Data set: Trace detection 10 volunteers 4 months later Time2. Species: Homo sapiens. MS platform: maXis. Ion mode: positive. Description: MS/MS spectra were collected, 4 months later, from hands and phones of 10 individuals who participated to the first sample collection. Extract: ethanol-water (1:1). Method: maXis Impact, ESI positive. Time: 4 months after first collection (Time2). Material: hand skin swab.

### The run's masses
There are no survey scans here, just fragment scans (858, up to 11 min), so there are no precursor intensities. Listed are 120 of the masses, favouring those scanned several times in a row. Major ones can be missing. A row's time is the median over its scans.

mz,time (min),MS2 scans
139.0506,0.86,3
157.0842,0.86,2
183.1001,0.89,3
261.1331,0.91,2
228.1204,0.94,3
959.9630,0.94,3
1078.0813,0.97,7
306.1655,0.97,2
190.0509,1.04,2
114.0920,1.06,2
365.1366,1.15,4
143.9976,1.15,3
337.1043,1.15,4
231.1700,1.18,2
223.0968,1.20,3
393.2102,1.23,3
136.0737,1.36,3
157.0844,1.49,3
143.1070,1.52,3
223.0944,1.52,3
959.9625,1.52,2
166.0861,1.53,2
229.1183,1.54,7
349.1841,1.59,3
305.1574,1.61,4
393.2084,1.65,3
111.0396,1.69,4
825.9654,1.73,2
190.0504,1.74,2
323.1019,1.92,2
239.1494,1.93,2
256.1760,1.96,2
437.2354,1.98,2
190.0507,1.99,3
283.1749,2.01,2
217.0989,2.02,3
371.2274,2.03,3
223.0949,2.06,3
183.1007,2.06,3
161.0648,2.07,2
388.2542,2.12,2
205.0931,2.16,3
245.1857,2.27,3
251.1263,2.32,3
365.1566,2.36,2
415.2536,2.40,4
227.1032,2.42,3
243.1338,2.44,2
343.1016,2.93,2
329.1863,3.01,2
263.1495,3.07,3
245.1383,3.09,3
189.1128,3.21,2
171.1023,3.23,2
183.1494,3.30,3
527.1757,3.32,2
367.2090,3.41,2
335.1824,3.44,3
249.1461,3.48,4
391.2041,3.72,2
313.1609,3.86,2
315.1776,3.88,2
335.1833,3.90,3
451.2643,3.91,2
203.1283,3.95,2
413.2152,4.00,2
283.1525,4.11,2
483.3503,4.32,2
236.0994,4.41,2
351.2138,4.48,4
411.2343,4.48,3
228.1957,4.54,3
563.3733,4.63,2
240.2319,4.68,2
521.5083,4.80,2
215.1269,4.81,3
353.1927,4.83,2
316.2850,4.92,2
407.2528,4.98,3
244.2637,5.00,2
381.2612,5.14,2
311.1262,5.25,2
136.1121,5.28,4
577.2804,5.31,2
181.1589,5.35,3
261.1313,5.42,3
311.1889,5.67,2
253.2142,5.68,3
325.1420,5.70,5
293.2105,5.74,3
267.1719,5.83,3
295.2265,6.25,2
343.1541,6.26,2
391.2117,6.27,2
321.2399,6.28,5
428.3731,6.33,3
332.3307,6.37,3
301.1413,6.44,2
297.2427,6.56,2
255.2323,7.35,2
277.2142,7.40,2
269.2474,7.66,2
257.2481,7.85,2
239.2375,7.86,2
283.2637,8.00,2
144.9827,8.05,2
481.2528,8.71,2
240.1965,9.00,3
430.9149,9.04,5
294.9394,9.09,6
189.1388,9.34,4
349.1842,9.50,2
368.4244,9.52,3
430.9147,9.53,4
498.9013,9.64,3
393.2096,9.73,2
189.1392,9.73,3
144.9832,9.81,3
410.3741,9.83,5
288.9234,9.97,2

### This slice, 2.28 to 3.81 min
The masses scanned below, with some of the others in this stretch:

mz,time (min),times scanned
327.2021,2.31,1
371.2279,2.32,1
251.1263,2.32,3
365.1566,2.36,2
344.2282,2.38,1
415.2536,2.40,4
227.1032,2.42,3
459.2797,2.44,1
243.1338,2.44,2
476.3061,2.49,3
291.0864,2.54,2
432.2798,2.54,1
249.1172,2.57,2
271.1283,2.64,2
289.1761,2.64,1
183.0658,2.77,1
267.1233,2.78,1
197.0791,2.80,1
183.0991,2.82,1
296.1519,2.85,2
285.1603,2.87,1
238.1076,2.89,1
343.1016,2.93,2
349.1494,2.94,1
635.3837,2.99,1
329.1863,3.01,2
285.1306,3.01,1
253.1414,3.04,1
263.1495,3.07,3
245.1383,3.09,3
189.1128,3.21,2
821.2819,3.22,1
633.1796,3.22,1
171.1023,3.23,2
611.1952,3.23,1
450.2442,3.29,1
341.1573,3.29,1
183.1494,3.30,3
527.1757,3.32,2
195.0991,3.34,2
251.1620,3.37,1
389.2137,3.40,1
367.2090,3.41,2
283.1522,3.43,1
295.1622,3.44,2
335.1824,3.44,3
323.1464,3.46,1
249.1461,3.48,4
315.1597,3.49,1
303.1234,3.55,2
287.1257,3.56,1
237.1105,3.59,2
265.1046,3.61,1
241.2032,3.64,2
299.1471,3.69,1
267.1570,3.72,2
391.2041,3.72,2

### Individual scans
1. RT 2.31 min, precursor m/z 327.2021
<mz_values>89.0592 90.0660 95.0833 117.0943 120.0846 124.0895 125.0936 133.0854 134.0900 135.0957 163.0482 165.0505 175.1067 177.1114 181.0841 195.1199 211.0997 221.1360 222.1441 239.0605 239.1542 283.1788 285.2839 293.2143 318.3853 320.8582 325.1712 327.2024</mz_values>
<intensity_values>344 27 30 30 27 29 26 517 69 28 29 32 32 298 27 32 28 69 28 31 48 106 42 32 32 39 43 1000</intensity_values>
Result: heptaethylene glycol, OCCOCCOCCOCCOCCOCCOCCO; C14H30O8, [M+H]+. No standard was run. Class: Organooxygen compounds.
Annotated peaks:
89.0592 C4H9O2+ (*CCOCCO)
133.0854 C6H13O3+ (*CCOCCOCCO)
177.1114 C8H17O4+ (*CCOCCOCCOCCO)
221.1360 C10H21O5+ (*CCOCCOCCOCCOCCO)
327.2024 C14H31O8+ precursor
Possible structures for C14H30O8 [M+H]+ (probability):
heptaethylene glycol, OCCOCCOCCOCCOCCOCCOCCO 0.91
other 0.09

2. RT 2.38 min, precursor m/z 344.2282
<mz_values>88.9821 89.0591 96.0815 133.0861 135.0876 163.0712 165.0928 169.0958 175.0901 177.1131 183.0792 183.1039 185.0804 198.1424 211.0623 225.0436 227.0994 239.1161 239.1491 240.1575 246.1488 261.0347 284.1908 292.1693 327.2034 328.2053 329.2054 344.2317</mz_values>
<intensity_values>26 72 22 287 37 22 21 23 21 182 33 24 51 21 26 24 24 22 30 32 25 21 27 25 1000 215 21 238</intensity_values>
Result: Appears at about the same time as scan 1, and the two masses fit one molecule, C14H30O8, as [M+H]+ there and [M+NH4]+ here. heptaethylene glycol, OCCOCCOCCOCCOCCOCCOCCO; C14H30O8, [M+NH4]+. No standard was run. Class: Organooxygen compounds.
Annotated peaks:
89.0591 C4H9O2+ (*CCOCCO)
133.0861 C6H13O3+ (*CCOCCOCCO)
177.1131 C8H17O4+ (*CCOCCOCCOCCO)
185.0804 C9H13O4+
327.2034 C14H31O8+
Possible structures for C14H30O8 [M+NH4]+ (probability):
heptaethylene glycol, OCCOCCOCCOCCOCCOCCOCCO 0.93
other 0.07

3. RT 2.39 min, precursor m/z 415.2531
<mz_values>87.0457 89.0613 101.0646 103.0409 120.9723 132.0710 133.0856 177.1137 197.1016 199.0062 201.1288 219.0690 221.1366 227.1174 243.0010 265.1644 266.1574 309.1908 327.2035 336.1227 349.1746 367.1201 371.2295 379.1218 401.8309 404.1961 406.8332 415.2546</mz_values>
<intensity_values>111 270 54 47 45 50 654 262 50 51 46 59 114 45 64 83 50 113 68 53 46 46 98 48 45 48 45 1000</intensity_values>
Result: Likely Nonaethylene glycol, OCCOCCOCCOCCOCCOCCOCCOCCOCCO (C18H38O10, [M+H]+). Class: Organooxygen compounds.
Annotated peaks:
87.0457 C4H7O2+
89.0613 C4H9O2+ (*CCOCCO)
133.0856 C6H13O3+ (*CCOCCOCCO)
177.1137 C8H17O4+ (*CCOCCOCCOCCO)
197.1016 C7H17O6+
201.1288 C14H17O+
221.1366 C10H21O5+ (*CCOCCOCCOCCOCCO)
265.1644 C12H25O6+ (*CCOCCOCCOCCOCCOCCO)
309.1908 C14H29O7+ (*CCOCCOCCOCCOCCOCCOCCO)
327.2035 C14H31O8+ (*OCCOCCOCCOCCOCCOCCOCCO)
371.2295 C16H35O9+
415.2546 C18H39O10+ precursor
Possible structures for C18H38O10 [M+H]+ (probability):
Nonaethylene glycol, OCCOCCOCCOCCOCCOCCOCCOCCOCCO 0.83
OCCOCCOCCOCC(COCCO)COCCOCCOCCO 0.08
OCCOCCOCCOCCOCCOCC(O)CCC(CO)(CO)CO 0.03
other 0.06

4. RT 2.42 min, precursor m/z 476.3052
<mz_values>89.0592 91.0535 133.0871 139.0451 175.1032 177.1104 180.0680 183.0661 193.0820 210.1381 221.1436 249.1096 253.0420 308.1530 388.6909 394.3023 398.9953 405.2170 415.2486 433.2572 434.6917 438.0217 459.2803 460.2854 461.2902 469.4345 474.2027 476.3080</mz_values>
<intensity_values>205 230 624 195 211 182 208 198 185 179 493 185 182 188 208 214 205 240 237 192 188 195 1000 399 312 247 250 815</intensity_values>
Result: Best ion formula, uncertain: C20H46NO11+. This scan alone may not settle the call.

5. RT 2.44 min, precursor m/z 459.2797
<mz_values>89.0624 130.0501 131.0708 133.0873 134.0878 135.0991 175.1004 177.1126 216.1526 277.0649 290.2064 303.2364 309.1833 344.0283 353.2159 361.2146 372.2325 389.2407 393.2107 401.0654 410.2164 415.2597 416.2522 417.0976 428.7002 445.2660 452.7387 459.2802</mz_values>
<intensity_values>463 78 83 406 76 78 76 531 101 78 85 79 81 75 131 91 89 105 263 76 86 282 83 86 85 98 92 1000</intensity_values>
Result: Likely decaethylene glycol, OCCOCCOCCOCCOCCOCCOCCOCCOCCOCCO (C20H42O11, [M+H]+).

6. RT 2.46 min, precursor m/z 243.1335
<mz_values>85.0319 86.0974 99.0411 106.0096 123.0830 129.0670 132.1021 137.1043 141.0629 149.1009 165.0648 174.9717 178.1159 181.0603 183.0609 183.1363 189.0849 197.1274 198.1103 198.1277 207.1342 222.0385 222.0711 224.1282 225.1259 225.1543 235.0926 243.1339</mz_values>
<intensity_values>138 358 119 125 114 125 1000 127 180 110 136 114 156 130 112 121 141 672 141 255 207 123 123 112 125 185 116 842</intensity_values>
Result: Best ion formula, uncertain: C11H19N2O4+.

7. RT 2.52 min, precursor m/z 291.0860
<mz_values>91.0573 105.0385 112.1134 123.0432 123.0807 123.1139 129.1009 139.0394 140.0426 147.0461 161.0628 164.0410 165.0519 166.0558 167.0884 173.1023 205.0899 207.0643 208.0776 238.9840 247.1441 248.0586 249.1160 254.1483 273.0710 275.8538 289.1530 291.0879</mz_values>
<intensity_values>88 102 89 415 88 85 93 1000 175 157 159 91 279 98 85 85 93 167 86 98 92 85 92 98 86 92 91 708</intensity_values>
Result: Ion formula C15H15O6+; adduct and structure open. Class: Flavonoids.
Annotated peaks:
123.0432 C7H7O2+
123.0807 C8H11O+
139.0394 C7H7O3+
207.0643 C11H11O4+
291.0879 C15H15O6+ precursor
Possible structures for C15H14O6 [M+H]+ (probability):
epicatechin, Oc1cc(O)c2c(c1)OC(c1ccc(O)c(O)c1)C(O)C2 0.25
2-(2,3-dihydroxyphenyl)-3,4-dihydro-2H-chromene-3,5,7-triol, Oc1cc(O)c2c(c1)OC(c1cccc(O)c1O)C(O)C2 0.06
2-(4-hydroxyphenyl)-2,4-dihydrochromene-3,3,5,7-tetrol, Oc1ccc(C2Oc3cc(O)cc(O)c3CC2(O)O)cc1 0.04
other 0.65

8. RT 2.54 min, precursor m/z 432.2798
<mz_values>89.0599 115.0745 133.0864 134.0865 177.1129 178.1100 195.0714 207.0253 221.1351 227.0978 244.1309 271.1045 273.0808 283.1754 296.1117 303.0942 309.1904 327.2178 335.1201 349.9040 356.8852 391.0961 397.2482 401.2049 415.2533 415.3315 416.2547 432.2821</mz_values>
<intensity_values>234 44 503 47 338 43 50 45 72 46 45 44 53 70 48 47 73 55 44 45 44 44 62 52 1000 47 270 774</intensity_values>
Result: Likely Nonaethylene glycol, OCCOCCOCCOCCOCCOCCOCCOCCOCCO (C18H38O10, [M+NH4]+). Class: Organooxygen compounds.
Annotated peaks:
89.0599 C4H9O2+ (*CCOCCO)
115.0745 C6H11O2+
133.0864 C6H13O3+ (*CCOCCOCCO)
177.1129 C8H17O4+ (*CCOCCOCCOCCO)
283.1754 C12H27O7+ (*OCCOCCOCCOCCOCCOCCO)
415.2533 C18H39O10+
432.2821 C18H42NO10+ precursor
Possible structures for C18H38O10 [M+NH4]+ (probability):
Nonaethylene glycol, OCCOCCOCCOCCOCCOCCOCCOCCOCCO 0.82
other 0.18

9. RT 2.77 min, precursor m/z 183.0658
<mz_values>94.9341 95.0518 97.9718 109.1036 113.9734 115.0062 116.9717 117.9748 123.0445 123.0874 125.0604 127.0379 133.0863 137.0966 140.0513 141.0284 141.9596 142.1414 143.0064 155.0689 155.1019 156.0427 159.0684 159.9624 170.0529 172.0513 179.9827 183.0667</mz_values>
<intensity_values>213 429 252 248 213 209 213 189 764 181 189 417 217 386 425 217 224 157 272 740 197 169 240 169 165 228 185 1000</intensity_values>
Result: Best ion formula, uncertain: C9H11O4+. Some main peaks are unassigned, so the spectrum may be mixed.

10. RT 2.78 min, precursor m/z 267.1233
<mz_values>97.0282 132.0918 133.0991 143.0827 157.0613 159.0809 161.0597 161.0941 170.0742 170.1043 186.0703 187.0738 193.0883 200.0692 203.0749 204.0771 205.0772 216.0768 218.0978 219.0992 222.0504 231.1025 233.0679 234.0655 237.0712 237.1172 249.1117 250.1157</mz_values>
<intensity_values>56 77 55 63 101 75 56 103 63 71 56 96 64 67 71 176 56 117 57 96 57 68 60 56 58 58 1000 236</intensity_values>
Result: Best ion formula, uncertain: C14H19O5+.
Annotated peaks:
97.0282 C5H5O2+
133.0991 C10H13+
159.0809 C11H11O+
161.0597 C10H9O2+
161.0941 C11H13O+
187.0738 C12H11O2+
219.0992 C13H15O3+
231.1025 C14H15O3+
249.1117 C14H17O4+
Possible structures for C14H18O5 [M+H]+ (probability):
3-methoxyl-botryosphaerone D, CCc1c(OC)cc2c(c1O)C(=O)CC(OC)C2O 0.10
other 0.90

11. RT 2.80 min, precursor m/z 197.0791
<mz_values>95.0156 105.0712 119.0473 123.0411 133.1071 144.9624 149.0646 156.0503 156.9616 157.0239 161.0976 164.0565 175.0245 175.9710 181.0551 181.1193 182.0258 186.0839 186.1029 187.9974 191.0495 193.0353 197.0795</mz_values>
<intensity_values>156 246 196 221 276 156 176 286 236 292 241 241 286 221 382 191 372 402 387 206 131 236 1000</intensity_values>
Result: Best ion formula, uncertain: C10H13O4+. This scan alone may not settle the call. Some main peaks are unassigned, so the spectrum may be mixed.

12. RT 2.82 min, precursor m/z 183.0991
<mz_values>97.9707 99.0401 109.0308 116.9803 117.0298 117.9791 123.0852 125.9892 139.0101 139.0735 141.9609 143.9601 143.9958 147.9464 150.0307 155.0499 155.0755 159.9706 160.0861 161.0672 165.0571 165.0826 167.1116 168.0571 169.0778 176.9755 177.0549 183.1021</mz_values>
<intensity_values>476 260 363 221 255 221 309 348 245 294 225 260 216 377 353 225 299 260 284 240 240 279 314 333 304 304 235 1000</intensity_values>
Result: Best ion formula, uncertain: C10H15O3+. This scan alone may not settle the call. Some main peaks are unassigned, so the spectrum may be mixed.

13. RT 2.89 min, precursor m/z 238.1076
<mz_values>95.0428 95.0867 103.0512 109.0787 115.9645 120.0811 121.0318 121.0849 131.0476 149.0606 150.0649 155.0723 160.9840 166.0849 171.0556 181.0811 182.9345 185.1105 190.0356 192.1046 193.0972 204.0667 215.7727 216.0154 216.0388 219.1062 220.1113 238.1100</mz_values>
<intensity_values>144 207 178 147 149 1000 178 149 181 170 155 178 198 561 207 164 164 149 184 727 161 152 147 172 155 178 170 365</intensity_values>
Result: Ion formula C12H16NO4+; adduct and structure open.

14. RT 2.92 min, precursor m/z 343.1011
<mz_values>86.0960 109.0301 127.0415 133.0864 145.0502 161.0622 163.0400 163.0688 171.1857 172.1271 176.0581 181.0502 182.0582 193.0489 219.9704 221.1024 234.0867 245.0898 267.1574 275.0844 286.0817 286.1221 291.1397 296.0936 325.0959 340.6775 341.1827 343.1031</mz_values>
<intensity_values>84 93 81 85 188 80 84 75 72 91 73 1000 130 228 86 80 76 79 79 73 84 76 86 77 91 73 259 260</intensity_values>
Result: Best ion formula, uncertain: C15H19O9+. This scan alone may not settle the call.
Annotated peaks:
109.0301 C6H5O2+
133.0864 C6H13O3+
145.0502 C6H9O4+
163.0400 C9H7O3+
181.0502 C9H9O4+
193.0489 C10H9O4+
343.1031 C15H19O9+ precursor

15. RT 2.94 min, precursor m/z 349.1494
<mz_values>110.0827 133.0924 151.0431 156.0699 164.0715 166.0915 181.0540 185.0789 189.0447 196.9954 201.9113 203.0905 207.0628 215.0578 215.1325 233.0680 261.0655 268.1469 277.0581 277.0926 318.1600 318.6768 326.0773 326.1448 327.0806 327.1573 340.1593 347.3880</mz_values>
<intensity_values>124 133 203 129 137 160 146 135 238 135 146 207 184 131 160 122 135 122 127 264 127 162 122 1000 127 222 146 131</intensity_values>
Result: Best ion formula, uncertain: C15H25O9+. This scan alone may not settle the call. Some main peaks are unassigned, so the spectrum may be mixed.

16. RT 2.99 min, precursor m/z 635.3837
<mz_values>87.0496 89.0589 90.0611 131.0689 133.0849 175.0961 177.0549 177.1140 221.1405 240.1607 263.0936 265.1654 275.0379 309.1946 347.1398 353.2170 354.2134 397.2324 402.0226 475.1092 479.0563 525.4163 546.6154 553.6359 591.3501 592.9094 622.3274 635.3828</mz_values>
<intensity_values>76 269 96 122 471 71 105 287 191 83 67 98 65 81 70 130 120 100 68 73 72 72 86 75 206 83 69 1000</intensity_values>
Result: Likely HO-PEG14-OH, OCCOCCOCCOCCOCCOCCOCCOCCOCCOCCOCCOCCOCCOCCO (C28H58O15, [M+H]+).
Annotated peaks:
89.0589 C4H9O2+ (*CCOCCO)
131.0689 C6H11O3+
133.0849 C6H13O3+ (*CCOCCOCCO)
175.0961 C8H15O4+
177.0549 C10H9O3+
177.1140 C8H17O4+ (*CCOCCOCCOCCO)
221.1405 C10H21O5+ (*CCOCCOCCOCCOCCO)
263.0936 C14H15O5+
265.1654 C12H25O6+ (*CCOCCOCCOCCOCCOCCO)
275.0379 C10H11O9+
353.2170 C16H33O8+ (*CCOCCOCCOCCOCCOCCOCCOCCO)
635.3828 C28H59O15+ precursor
Possible structures for C28H58O15 [M+H]+ (probability):
HO-PEG14-OH, OCCOCCOCCOCCOCCOCCOCCOCCOCCOCCOCCOCCOCCOCCO 0.83
other 0.17

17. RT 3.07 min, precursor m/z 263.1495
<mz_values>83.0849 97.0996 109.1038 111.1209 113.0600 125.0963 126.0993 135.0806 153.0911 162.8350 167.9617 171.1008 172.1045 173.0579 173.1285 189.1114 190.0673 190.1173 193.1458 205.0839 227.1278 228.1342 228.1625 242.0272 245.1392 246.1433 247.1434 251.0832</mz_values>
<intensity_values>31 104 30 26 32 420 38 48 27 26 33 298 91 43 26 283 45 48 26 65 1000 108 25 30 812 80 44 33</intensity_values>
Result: C12H23O6+; most likely C12H22O6 as [M+H]+. No structure assigned. Class: Hydroxy acids and derivatives.
Annotated peaks:
97.0996 C7H13+
125.0963 C8H13O+
135.0806 C9H11O+
171.1008 C9H15O3+
189.1114 C9H17O4+
227.1278 C12H19O4+
245.1392 C12H21O5+

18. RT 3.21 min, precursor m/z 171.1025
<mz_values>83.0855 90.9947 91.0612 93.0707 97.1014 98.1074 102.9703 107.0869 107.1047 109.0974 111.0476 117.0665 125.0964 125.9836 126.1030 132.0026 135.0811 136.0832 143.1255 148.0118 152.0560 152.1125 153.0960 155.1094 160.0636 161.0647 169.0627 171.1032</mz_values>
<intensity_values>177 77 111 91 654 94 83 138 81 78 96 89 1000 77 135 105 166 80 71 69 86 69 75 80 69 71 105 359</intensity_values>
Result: Ion formula C9H15O3+; adduct and structure open.
Annotated peaks:
83.0855 C6H11+
93.0707 C7H9+
97.1014 C7H13+
107.0869 C8H11+
125.0964 C8H13O+
135.0811 C9H11O+
171.1032 C9H15O3+ precursor
Possible structures for C9H14O3 [M+H]+ (probability):
3-butyl-3-methyloxolane-2,5-dione, CCCCC1(C)CC(=O)OC1=O 0.05
3,3,4,4-tetramethyloxane-2,6-dione, CC1(C)CC(=O)OC(=O)C1(C)C 0.05
3-methyl-3-propyloxane-2,6-dione, CCCC1(C)CCC(=O)OC1=O 0.03
other 0.87

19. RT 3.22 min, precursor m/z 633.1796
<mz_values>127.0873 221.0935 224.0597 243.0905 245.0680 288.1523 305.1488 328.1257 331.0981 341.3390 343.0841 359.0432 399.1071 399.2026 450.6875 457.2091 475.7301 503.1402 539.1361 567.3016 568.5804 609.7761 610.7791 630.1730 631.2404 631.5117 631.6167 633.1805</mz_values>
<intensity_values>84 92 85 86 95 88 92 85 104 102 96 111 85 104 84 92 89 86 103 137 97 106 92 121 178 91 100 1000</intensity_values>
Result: Best ion formula, uncertain: C28H34NaO15+.

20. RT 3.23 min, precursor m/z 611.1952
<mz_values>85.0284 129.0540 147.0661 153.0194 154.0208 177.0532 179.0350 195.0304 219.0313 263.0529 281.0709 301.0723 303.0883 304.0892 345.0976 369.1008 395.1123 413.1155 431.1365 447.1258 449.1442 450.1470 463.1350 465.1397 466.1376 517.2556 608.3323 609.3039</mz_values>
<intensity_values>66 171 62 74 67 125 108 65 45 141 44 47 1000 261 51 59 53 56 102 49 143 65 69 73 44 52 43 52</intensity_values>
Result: Tentatively Hesperidin, COc1ccc(C2CC(=O)c3c(O)cc(OC4OC(COC5OC(C)C(O)C(O)C5O)C(O)C(O)C4O)cc3O2)cc1O or a related isomer (C28H34O15, [M+H]+). Class: Flavonoids.
Annotated peaks:
85.0284 C4H5O2+
129.0540 C6H9O3+
147.0661 C6H11O4+
153.0194 C7H5O4+
177.0532 C10H9O3+
179.0350 C9H7O4+
195.0304 C9H7O5+
263.0529 C13H11O6+
301.0723 C16H13O6+
345.0976 C18H17O7+
447.1258 C22H23O10+
449.1442 C22H25O10+
463.1350 C26H23O8+
465.1397 C22H25O11+

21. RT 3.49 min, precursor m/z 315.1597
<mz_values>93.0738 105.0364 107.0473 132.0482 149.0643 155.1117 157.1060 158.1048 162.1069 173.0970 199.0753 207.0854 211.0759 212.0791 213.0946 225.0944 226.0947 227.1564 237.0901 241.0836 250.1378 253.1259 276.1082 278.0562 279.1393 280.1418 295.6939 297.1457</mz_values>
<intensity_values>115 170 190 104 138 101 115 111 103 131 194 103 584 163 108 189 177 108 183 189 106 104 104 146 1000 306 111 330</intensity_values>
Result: Ion formula C19H23O4+; adduct and structure open.
Annotated peaks:
107.0473 C7H7O+
173.0970 C12H13O+
199.0753 C13H11O2+
211.0759 C14H11O2+
237.0901 C16H13O2+
241.0836 C15H13O3+
279.1393 C19H19O2+
297.1457 C19H21O3+

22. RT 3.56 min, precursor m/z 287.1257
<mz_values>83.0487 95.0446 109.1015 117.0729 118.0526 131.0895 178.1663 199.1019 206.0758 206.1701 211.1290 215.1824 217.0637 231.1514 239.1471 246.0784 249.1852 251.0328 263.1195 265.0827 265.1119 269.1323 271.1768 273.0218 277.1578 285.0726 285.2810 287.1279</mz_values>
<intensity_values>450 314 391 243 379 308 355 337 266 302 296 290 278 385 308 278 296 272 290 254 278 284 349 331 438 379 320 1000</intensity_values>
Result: Best ion formula, uncertain: C15H20NaO4+. This ion alone may not settle the call. Some main peaks are unassigned, so the spectrum may be mixed.

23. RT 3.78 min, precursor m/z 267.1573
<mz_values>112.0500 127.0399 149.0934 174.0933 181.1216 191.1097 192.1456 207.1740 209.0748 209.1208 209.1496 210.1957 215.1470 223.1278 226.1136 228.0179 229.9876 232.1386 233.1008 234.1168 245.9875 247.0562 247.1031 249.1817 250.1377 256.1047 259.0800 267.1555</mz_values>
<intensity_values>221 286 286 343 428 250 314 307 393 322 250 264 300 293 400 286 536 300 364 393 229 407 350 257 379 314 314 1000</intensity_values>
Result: Best ion formula, uncertain: C15H23O4+. This scan alone may not settle the call. Some main peaks are unassigned, so the spectrum may be mixed.

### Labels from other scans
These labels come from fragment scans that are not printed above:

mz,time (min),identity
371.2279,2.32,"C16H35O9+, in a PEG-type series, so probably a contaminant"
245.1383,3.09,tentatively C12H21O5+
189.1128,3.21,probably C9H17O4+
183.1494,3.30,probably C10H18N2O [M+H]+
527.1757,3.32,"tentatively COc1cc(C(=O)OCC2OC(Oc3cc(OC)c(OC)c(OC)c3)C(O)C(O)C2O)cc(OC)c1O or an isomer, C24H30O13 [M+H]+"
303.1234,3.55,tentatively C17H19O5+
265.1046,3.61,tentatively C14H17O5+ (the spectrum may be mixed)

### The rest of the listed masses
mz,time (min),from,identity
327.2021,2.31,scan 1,"heptaethylene glycol, C14H30O8 [M+H]+, usually a lab contaminant"
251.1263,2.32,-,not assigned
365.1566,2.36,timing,"probably [M+K]+ of the molecule that gives 327.2021 (heptaethylene glycol), usually a lab contaminant"
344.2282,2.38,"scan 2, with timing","probably [M+NH4]+ of the molecule that gives 327.2021 (heptaethylene glycol), usually a lab contaminant"
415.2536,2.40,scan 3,"likely Nonaethylene glycol, C18H38O10 [M+H]+, usually a lab contaminant"
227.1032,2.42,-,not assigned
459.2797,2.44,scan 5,"likely decaethylene glycol, C20H42O11 [M+H]+, usually a lab contaminant"
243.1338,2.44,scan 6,tentatively C11H19N2O4+
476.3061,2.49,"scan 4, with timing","probably [M+NH4]+ of the molecule that gives 459.2797 (likely decaethylene glycol), usually a lab contaminant"
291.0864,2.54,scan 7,C15H15O6+
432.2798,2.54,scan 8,"likely Nonaethylene glycol, C18H38O10 [M+NH4]+, usually a lab contaminant"
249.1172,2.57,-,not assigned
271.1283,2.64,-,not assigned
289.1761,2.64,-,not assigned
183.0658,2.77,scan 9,tentatively C9H11O4+ (the spectrum may be mixed)
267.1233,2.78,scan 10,tentatively C14H19O5+
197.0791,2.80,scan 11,tentatively C10H13O4+ (the spectrum may be mixed)
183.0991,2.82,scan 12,tentatively C10H15O3+ (the spectrum may be mixed)
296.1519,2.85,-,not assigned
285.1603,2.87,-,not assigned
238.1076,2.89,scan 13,probably C12H16NO4+
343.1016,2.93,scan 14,tentatively C15H19O9+
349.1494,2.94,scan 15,tentatively C15H25O9+ (the spectrum may be mixed)
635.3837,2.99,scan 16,"likely HO-PEG14-OH, C28H58O15 [M+H]+, usually a lab contaminant"
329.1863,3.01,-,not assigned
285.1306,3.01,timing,probably [M+Na]+ of the molecule that gives 263.1495 (C12H22O6)
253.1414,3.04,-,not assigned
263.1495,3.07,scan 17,probably C12H22O6 [M+H]+
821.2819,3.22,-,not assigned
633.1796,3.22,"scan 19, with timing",probably [M+Na]+ of the molecule that gives 611.1952 (tentatively Hesperidin or an isomer)
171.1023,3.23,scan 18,C9H15O3+
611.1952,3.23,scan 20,"tentatively Hesperidin or an isomer, C28H34O15 [M+H]+"
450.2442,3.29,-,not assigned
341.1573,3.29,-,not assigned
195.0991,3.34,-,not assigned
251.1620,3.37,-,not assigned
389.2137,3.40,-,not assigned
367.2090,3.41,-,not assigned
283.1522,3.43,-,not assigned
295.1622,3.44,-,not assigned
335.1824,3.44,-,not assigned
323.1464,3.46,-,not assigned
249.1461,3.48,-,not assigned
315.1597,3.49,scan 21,C19H23O4+
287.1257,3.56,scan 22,tentatively C15H20NaO4+ (the spectrum may be mixed)
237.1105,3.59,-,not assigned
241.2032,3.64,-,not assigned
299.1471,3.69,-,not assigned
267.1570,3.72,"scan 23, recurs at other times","tentatively C15H23O4+ (the spectrum may be mixed) (perhaps background, or a peak's tail)"
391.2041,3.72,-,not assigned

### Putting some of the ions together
- At 2.31 min, 3 masses probably come from one molecule, heptaethylene glycol (C14H30O8), usually a lab contaminant: 327.2021 [M+H]+, 344.2282 [M+NH4]+ and 365.1566 [M+K]+.
- At 2.44 min, 2 masses probably come from one molecule, likely decaethylene glycol (C20H42O11), usually a lab contaminant: 459.2797 [M+H]+ and 476.3061 [M+NH4]+.
- At 3.07 min, 2 masses probably come from one molecule, C12H22O6: 263.1495 [M+H]+ and 285.1306 [M+Na]+.
- At 3.23 min, 2 masses probably come from one molecule, tentatively Hesperidin or an isomer (C28H34O15): 611.1952 [M+H]+ and 633.1796 [M+Na]+.